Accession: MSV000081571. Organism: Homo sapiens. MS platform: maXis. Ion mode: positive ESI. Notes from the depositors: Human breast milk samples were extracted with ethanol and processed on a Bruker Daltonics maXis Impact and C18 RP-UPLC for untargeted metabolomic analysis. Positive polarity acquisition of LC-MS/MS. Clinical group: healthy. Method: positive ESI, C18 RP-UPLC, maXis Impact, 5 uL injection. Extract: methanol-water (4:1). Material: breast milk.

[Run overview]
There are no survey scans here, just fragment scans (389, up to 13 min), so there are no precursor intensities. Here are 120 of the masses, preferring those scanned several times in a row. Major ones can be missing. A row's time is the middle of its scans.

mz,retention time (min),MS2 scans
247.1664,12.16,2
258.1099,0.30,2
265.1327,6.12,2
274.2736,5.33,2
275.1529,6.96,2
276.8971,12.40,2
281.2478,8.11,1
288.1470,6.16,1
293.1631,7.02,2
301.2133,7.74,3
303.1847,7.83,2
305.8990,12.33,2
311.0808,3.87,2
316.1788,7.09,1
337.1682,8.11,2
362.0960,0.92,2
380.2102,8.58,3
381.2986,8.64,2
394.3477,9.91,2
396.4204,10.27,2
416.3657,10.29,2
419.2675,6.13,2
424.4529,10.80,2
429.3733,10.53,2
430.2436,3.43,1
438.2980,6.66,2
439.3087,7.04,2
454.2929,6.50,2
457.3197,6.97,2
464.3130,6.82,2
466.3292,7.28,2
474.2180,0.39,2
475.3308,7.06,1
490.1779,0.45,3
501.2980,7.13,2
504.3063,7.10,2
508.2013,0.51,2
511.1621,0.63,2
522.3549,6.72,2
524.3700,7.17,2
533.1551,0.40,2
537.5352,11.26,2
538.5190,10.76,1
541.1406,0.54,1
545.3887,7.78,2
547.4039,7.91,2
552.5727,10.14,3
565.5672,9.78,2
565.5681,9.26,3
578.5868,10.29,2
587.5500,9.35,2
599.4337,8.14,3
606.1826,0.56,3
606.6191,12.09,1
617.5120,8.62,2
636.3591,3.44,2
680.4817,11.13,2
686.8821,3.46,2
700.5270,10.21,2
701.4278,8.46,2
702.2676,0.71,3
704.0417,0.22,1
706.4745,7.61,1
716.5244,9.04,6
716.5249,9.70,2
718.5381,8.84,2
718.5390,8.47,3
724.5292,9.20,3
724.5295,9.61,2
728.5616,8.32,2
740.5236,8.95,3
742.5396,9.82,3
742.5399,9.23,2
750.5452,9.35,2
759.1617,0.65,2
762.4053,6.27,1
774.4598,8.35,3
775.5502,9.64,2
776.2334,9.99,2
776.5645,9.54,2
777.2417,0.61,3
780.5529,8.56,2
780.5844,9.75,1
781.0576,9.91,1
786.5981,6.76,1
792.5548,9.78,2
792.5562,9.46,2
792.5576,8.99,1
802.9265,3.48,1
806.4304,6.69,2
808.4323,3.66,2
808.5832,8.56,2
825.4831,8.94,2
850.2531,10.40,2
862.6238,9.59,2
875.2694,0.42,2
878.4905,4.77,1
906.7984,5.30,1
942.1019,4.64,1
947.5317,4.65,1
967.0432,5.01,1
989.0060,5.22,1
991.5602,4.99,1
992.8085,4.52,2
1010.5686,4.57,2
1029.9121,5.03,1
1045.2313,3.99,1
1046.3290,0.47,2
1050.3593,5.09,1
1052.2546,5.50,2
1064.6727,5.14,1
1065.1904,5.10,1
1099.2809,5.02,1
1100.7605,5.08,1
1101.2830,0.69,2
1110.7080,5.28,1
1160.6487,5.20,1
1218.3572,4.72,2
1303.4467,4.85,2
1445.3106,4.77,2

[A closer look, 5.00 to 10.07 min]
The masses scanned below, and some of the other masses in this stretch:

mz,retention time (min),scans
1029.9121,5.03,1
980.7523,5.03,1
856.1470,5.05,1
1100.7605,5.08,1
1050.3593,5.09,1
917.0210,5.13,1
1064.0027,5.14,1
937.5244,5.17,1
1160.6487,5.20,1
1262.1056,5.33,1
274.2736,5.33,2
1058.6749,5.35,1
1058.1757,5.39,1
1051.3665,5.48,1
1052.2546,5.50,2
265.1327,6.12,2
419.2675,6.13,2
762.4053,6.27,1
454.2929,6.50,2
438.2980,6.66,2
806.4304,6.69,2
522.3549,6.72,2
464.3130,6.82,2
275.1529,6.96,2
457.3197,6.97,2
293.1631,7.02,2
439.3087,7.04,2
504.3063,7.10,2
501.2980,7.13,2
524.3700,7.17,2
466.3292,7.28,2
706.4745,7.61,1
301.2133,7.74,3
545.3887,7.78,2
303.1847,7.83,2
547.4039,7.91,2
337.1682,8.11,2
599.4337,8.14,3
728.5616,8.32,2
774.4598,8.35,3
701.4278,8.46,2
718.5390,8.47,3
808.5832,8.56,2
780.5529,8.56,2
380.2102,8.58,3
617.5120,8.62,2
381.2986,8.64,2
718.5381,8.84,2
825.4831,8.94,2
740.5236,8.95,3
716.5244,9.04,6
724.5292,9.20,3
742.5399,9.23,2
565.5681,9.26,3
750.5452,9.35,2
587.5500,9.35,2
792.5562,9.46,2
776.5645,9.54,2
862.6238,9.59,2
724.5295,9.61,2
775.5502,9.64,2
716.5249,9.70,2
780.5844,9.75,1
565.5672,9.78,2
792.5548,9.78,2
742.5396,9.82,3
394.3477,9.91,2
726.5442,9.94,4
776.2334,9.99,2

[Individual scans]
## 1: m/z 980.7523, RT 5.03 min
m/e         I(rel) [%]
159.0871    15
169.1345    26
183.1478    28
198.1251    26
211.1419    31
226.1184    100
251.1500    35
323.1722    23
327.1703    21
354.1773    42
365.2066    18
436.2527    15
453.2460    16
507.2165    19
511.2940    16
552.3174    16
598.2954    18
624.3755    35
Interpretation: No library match. No formula scored well. Small ions: 169.1345 C9H17N2O+.

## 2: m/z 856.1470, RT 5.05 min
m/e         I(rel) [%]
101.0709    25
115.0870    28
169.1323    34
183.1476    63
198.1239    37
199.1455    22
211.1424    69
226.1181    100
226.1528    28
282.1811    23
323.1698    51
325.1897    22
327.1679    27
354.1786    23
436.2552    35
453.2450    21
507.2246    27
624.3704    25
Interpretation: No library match. No formula scored well. Small ions: 115.0870 C5H11N2O+, 101.0709 C4H9N2O+.

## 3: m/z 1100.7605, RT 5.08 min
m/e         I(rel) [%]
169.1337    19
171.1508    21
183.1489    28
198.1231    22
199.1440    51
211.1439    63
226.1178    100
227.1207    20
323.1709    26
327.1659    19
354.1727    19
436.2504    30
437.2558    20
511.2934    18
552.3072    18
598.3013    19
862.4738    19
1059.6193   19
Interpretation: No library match. No formula scored well. Small ions: 169.1337 C9H17N2O+.

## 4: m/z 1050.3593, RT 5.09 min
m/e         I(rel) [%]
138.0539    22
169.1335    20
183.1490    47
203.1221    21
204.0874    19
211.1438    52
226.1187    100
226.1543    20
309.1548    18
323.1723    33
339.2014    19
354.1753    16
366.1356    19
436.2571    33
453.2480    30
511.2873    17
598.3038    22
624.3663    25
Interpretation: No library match. No formula scored well. Small ions: 169.1335 C9H17N2O+.

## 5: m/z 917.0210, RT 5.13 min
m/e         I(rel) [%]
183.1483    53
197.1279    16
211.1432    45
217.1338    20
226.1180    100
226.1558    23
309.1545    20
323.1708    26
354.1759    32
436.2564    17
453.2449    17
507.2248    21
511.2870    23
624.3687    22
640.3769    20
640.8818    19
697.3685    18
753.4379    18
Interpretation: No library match. No formula scored well.

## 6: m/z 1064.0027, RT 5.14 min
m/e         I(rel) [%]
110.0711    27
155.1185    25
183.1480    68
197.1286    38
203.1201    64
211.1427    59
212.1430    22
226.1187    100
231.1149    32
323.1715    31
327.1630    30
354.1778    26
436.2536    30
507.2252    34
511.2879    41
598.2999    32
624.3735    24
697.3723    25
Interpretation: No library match. No formula scored well. Small ions: 155.1185 C8H15N2O+, 110.0711 C5H8N3+. Commonly read as 110.0711 (histidine immonium), though other structures fit.

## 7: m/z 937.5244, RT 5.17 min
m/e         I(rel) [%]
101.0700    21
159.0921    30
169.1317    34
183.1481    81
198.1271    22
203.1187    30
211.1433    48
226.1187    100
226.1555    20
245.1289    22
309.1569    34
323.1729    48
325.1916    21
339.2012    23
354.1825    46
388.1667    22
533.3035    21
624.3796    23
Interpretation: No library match. No formula scored well. Small ions: 159.0921 C10H11N2+. Commonly read as 159.0921 (tryptophan immonium), though other structures fit.

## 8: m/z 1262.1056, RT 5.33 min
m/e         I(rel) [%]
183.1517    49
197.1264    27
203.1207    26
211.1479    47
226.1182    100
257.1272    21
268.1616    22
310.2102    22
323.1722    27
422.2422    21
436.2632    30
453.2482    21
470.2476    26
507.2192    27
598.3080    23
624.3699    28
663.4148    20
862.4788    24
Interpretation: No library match. No formula scored well.

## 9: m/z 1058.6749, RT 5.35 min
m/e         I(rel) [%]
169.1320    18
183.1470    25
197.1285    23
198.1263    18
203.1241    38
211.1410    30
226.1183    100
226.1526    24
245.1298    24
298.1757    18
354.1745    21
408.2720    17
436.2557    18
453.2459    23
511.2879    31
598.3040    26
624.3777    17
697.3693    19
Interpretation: Likely formula C53H93N7O13 ([M+Na]+, ion C53H93N7NaO13+). A better scan would help confirm this. Confidence 0.70.
Peaks:
- 354.1745 = C10H24N7O7+
- 298.1757 = C13H21N7Na+
- 226.1526 = C9H21N3NaO2+
- 211.1410 = C6H19N4O4+
- 198.1263 = C12H17NNa+
- 197.1285 = C10H17N2O2+
- 183.1470 = C8H20N2NaO+
- 169.1320 = C7H18N2NaO+

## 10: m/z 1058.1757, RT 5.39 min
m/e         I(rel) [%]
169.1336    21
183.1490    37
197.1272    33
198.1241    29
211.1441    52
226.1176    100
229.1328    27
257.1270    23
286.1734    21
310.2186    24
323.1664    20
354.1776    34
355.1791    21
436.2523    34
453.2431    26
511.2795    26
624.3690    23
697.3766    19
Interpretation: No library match. No formula scored well. Small ions: 169.1336 C9H17N2O+.

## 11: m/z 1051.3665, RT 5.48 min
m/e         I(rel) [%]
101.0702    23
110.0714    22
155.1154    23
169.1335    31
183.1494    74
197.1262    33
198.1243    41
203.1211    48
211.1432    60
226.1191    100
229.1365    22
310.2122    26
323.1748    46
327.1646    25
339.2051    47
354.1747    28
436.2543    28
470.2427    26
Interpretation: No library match. No formula scored well. Small ions: 169.1335 C9H17N2O+, 110.0714 C5H8N3+. Commonly read as 110.0714 (histidine immonium), though other structures fit.

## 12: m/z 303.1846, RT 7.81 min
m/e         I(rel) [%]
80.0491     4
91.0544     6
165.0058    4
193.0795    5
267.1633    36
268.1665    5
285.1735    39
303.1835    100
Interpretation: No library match. No formula scored well. Neutral losses: 2 H2O to 267.1633. Small ions: 91.0544 C7H7+, 80.0491 C5H6N+. Commonly read as 91.0544 (benzyl or tropylium), though other structures fit.

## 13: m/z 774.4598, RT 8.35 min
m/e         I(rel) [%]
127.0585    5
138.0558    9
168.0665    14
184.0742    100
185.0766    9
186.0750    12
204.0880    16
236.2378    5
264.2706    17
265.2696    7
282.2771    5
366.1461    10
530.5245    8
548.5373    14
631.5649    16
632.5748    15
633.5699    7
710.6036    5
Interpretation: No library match. No formula scored well. Small ions: 168.0665 C8H10NO3+, 138.0558 C7H8NO2+.

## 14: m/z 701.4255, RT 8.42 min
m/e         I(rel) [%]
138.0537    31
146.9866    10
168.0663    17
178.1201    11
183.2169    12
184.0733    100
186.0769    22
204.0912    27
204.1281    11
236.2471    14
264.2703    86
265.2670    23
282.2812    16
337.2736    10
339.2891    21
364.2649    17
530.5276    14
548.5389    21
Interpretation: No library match. No formula scored well. Small ions: 168.0663 C8H10NO3+.

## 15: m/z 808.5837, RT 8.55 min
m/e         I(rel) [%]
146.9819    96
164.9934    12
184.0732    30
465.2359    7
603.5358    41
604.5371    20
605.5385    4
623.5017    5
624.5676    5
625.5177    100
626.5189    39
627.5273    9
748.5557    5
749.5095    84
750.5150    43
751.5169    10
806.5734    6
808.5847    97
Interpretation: Ion formula C44H84NNaO8P+; adduct and structure open. Confidence 0.95. Likely class: Glycerophospholipids.
Peaks:
- 808.5847 = precursor
- 749.5095 = C41H75NaO8P+ loss of C3H9N
- 164.9934 = C2H7NaO5P+
- 146.9819 = C2H5NaO4P+

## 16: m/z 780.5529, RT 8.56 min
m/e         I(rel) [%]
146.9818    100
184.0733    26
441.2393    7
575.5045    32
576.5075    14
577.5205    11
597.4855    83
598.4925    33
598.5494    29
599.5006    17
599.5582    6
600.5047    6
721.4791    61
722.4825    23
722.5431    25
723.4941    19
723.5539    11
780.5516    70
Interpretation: Tentatively the lipid PC 34:2 (C42H80NO8P, [M+Na]+). Confidence 0.59.
Peaks:
- 780.5516 = precursor
- 723.4941 = C39H73NaO8P+ loss of C3H7N
- 721.4791 = C39H71NaO8P+ loss of C3H9N
- 599.5006 = C37H68NaO4+
- 577.5205 = C37H69O4+
- 575.5045 = C37H67O4+
- 441.2393 = C21H39NaO6P+
- 146.9818 = C2H5NaO4P+

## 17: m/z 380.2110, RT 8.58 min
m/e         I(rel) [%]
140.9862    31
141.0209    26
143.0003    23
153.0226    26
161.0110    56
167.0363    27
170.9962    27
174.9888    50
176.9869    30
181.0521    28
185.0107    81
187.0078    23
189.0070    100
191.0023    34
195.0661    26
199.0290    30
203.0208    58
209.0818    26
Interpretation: Likely metal adduct ion. Confidence 0.60.

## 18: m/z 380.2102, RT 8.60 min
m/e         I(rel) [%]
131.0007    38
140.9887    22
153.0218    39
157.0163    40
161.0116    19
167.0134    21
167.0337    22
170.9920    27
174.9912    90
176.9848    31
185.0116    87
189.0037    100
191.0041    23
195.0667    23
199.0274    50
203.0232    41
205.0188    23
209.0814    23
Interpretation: Likely metal adduct ion. Confidence 0.60.

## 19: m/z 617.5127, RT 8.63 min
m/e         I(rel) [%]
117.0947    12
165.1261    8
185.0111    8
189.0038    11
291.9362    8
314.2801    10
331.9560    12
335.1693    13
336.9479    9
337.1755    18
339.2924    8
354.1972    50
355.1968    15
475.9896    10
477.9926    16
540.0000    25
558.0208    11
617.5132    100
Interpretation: Ion formula C37H70NaO5+; adduct and structure open. A better scan would help confirm this. Much of the strong signal is not assigned to this ion.

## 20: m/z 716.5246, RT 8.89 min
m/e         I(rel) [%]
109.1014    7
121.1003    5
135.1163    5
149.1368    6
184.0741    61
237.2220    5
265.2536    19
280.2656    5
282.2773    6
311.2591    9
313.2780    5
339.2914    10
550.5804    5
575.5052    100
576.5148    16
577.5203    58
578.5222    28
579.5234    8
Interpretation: Ion formula C39H75NO8P+; adduct and structure open. Confidence 0.92. Likely class: Glycerophospholipids. A better scan would help confirm this.
Peaks:
- 577.5203 = C37H69O4+
- 576.5148 = C33H71NO4P+
- 575.5052 = C37H67O4+
- 311.2591 = C19H35O3+
- 265.2536 = C18H33O+
- 237.2220 = C16H29O+
- 184.0741 = C5H15NO4P+
- 135.1163 = C10H15+
- 109.1014 = C8H13+

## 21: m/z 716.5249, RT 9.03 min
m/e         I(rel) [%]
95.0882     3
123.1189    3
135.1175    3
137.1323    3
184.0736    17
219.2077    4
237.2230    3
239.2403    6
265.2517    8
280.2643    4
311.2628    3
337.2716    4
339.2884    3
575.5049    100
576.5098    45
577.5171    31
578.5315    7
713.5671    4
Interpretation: Ion formula C39H75NO8P+; adduct and structure open. A better scan would help confirm this. Confidence 0.93.
Peaks:
- 575.5049 = C37H67O4+
- 280.2643 = C18H34NO+
- 184.0736 = C5H15NO4P+

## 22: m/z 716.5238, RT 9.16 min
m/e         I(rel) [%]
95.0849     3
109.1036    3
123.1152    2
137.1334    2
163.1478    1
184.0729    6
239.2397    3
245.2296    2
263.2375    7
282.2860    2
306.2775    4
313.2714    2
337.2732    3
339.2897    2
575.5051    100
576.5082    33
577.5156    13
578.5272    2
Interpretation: Ion formula C39H75NO8P+; adduct and structure open. A better scan would help confirm this. Confidence 0.97.
Peaks:
- 575.5051 = C37H67O4+
- 263.2375 = C18H31O+
- 184.0729 = C5H15NO4P+

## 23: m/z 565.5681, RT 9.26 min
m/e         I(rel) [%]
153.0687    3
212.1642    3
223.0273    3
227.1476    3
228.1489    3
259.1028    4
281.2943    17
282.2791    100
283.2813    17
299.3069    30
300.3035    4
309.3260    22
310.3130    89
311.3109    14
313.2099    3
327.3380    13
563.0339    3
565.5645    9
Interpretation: Ion formula C36H73N2O2+; adduct and structure open. A better scan would help confirm this.

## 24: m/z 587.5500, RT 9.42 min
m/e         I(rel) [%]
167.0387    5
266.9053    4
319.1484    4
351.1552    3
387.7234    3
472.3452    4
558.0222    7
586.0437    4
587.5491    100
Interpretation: Ion formula probably C36H72N2NaO2+. Another ion of the same compound would help confirm this.

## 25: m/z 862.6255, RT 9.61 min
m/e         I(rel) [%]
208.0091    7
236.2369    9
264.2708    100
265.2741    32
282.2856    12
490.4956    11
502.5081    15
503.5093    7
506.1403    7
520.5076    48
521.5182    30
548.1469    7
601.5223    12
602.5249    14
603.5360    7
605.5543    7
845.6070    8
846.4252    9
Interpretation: Ion formula C46H88NO13+; adduct and structure open.

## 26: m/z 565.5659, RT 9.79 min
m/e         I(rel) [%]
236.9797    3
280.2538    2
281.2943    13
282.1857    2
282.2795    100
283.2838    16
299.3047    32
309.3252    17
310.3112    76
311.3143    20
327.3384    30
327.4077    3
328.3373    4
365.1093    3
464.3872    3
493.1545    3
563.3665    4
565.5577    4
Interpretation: [M+H]+ of C36H72N2O2; probably N-[2-(hexadecanoylamino)ethyl]octadecanamide, CCCCCCCCCCCCCCCCCC(=O)NCCNC(=O)CCCCCCCCCCCCCCC or a near isomer. Confidence 0.74. Likely class: Fatty Acyls. A better scan would help confirm this.
Peaks:
- 327.3384 = C20H43N2O+
- 310.3112 = C20H40NO+
- 282.2795 = C18H36NO+

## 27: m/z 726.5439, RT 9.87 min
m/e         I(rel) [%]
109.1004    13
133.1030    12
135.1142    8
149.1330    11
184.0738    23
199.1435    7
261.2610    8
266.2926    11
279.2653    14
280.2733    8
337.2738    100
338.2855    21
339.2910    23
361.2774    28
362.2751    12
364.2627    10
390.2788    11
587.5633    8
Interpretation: Likely formula C41H76NO7P ([M+H]+, ion C41H77NO7P+). Confidence 0.79. Likely class: Glycerophospholipids.
Peaks:
- 390.2788 = C20H41NO4P+
- 364.2627 = C18H39NO4P+
- 361.2774 = C26H35N+•
- 339.2910 = C21H39O3+
- 338.2855 = C24H36N+
- 337.2738 = C21H37O3+
- 184.0738 = C5H15NO4P+
- 149.1330 = C11H17+

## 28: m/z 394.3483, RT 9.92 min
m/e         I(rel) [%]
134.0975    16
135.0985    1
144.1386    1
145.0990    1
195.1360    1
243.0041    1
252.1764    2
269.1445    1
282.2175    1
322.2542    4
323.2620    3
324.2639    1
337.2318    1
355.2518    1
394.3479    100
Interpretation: [M+H]+ of C28H43N; best candidate, uncertain: DODPA, CC(C)(C)CC(C)(C)c1ccc(Nc2ccc(C(C)(C)CC(C)(C)C)cc2)cc1. Confidence 0.69.
Peaks:
- 394.3479 = precursor
- 323.2620 = C23H33N+•
- 322.2542 = C23H32N+ loss of C5H12
- 134.0975 = C9H12N+
Possible structures for C28H43N [M+H]+ (probability):
- 0.69 DODPA, CC(C)(C)CC(C)(C)c1ccc(Nc2ccc(C(C)(C)CC(C)(C)C)cc2)cc1
- 0.12 CCCCCC(C)(C)c1ccc(Nc2ccc(C(C)(C)CCCCC)cc2)cc1
- 0.04 CCC(C)(C)C(C)(C)c1ccc(Nc2ccc(C(C)(C)C(C)(C)CC)cc2)cc1
- 0.15 something else

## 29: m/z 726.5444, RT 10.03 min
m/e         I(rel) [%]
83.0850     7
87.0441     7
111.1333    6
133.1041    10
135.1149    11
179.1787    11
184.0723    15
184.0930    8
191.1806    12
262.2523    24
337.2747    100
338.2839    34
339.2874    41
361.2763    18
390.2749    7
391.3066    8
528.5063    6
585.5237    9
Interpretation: Ion formula probably C41H77NO7P+. Confidence 0.82. Likely class: Glycerophospholipids.
Peaks:
- 585.5237 = C39H69O3+
- 361.2763 = C26H35N+•
- 338.2839 = C24H36N+
- 337.2747 = C21H37O3+
- 191.1806 = C14H23+
- 87.0441 = C4H7O2+
- 83.0850 = C6H11+

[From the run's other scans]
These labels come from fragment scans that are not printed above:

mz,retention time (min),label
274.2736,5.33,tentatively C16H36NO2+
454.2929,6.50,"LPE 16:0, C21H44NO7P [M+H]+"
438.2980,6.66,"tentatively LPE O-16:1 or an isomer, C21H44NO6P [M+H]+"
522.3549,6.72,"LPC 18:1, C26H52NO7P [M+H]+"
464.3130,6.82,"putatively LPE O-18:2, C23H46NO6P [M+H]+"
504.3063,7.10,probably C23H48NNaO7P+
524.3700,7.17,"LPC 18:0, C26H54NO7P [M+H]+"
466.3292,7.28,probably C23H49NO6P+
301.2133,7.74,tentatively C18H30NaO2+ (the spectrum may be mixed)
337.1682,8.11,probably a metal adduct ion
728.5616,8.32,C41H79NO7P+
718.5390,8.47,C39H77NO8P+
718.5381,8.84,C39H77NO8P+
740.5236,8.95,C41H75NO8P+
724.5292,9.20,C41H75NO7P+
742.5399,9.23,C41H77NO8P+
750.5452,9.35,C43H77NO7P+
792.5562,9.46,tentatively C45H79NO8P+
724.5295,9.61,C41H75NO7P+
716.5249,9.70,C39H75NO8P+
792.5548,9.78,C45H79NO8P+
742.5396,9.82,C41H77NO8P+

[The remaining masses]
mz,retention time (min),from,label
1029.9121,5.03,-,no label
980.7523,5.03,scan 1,no label
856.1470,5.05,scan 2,no label
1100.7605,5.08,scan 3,no label
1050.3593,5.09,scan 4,no label
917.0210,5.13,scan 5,no label
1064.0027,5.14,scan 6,no label
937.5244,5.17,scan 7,no label
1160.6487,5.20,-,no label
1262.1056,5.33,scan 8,no label
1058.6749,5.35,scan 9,probably C53H93N7O13 [M+Na]+
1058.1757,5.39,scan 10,no label
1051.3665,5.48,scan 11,no label
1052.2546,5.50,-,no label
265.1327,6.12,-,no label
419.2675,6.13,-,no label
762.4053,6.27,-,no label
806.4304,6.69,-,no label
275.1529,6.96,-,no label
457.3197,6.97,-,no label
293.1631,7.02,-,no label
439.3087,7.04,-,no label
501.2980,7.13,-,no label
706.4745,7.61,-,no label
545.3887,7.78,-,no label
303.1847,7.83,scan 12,no label
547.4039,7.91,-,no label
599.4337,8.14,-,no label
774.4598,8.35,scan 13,no label
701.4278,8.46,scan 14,no label
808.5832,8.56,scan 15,C44H84NNaO8P+
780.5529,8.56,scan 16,"tentatively PC 34:2, C42H80NO8P [M+Na]+"
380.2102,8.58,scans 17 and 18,probably a metal adduct ion
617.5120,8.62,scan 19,probably C37H70NaO5+ (the spectrum may be mixed)
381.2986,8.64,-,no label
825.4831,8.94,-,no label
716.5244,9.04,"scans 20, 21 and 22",probably C39H75NO8P+
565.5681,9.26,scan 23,probably C36H73N2O2+
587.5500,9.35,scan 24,tentatively C36H72N2NaO2+
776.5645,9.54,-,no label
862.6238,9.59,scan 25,probably C46H88NO13+
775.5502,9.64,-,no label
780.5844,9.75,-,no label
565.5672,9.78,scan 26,"likely N-[2-(hexadecanoylamino)ethyl]octadecanamide or an isomer, C36H72N2O2 [M+H]+, usually a lab contaminant"
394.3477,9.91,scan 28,"tentatively DODPA, C28H43N [M+H]+, usually a lab contaminant"
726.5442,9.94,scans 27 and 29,probably C41H76NO7P [M+H]+
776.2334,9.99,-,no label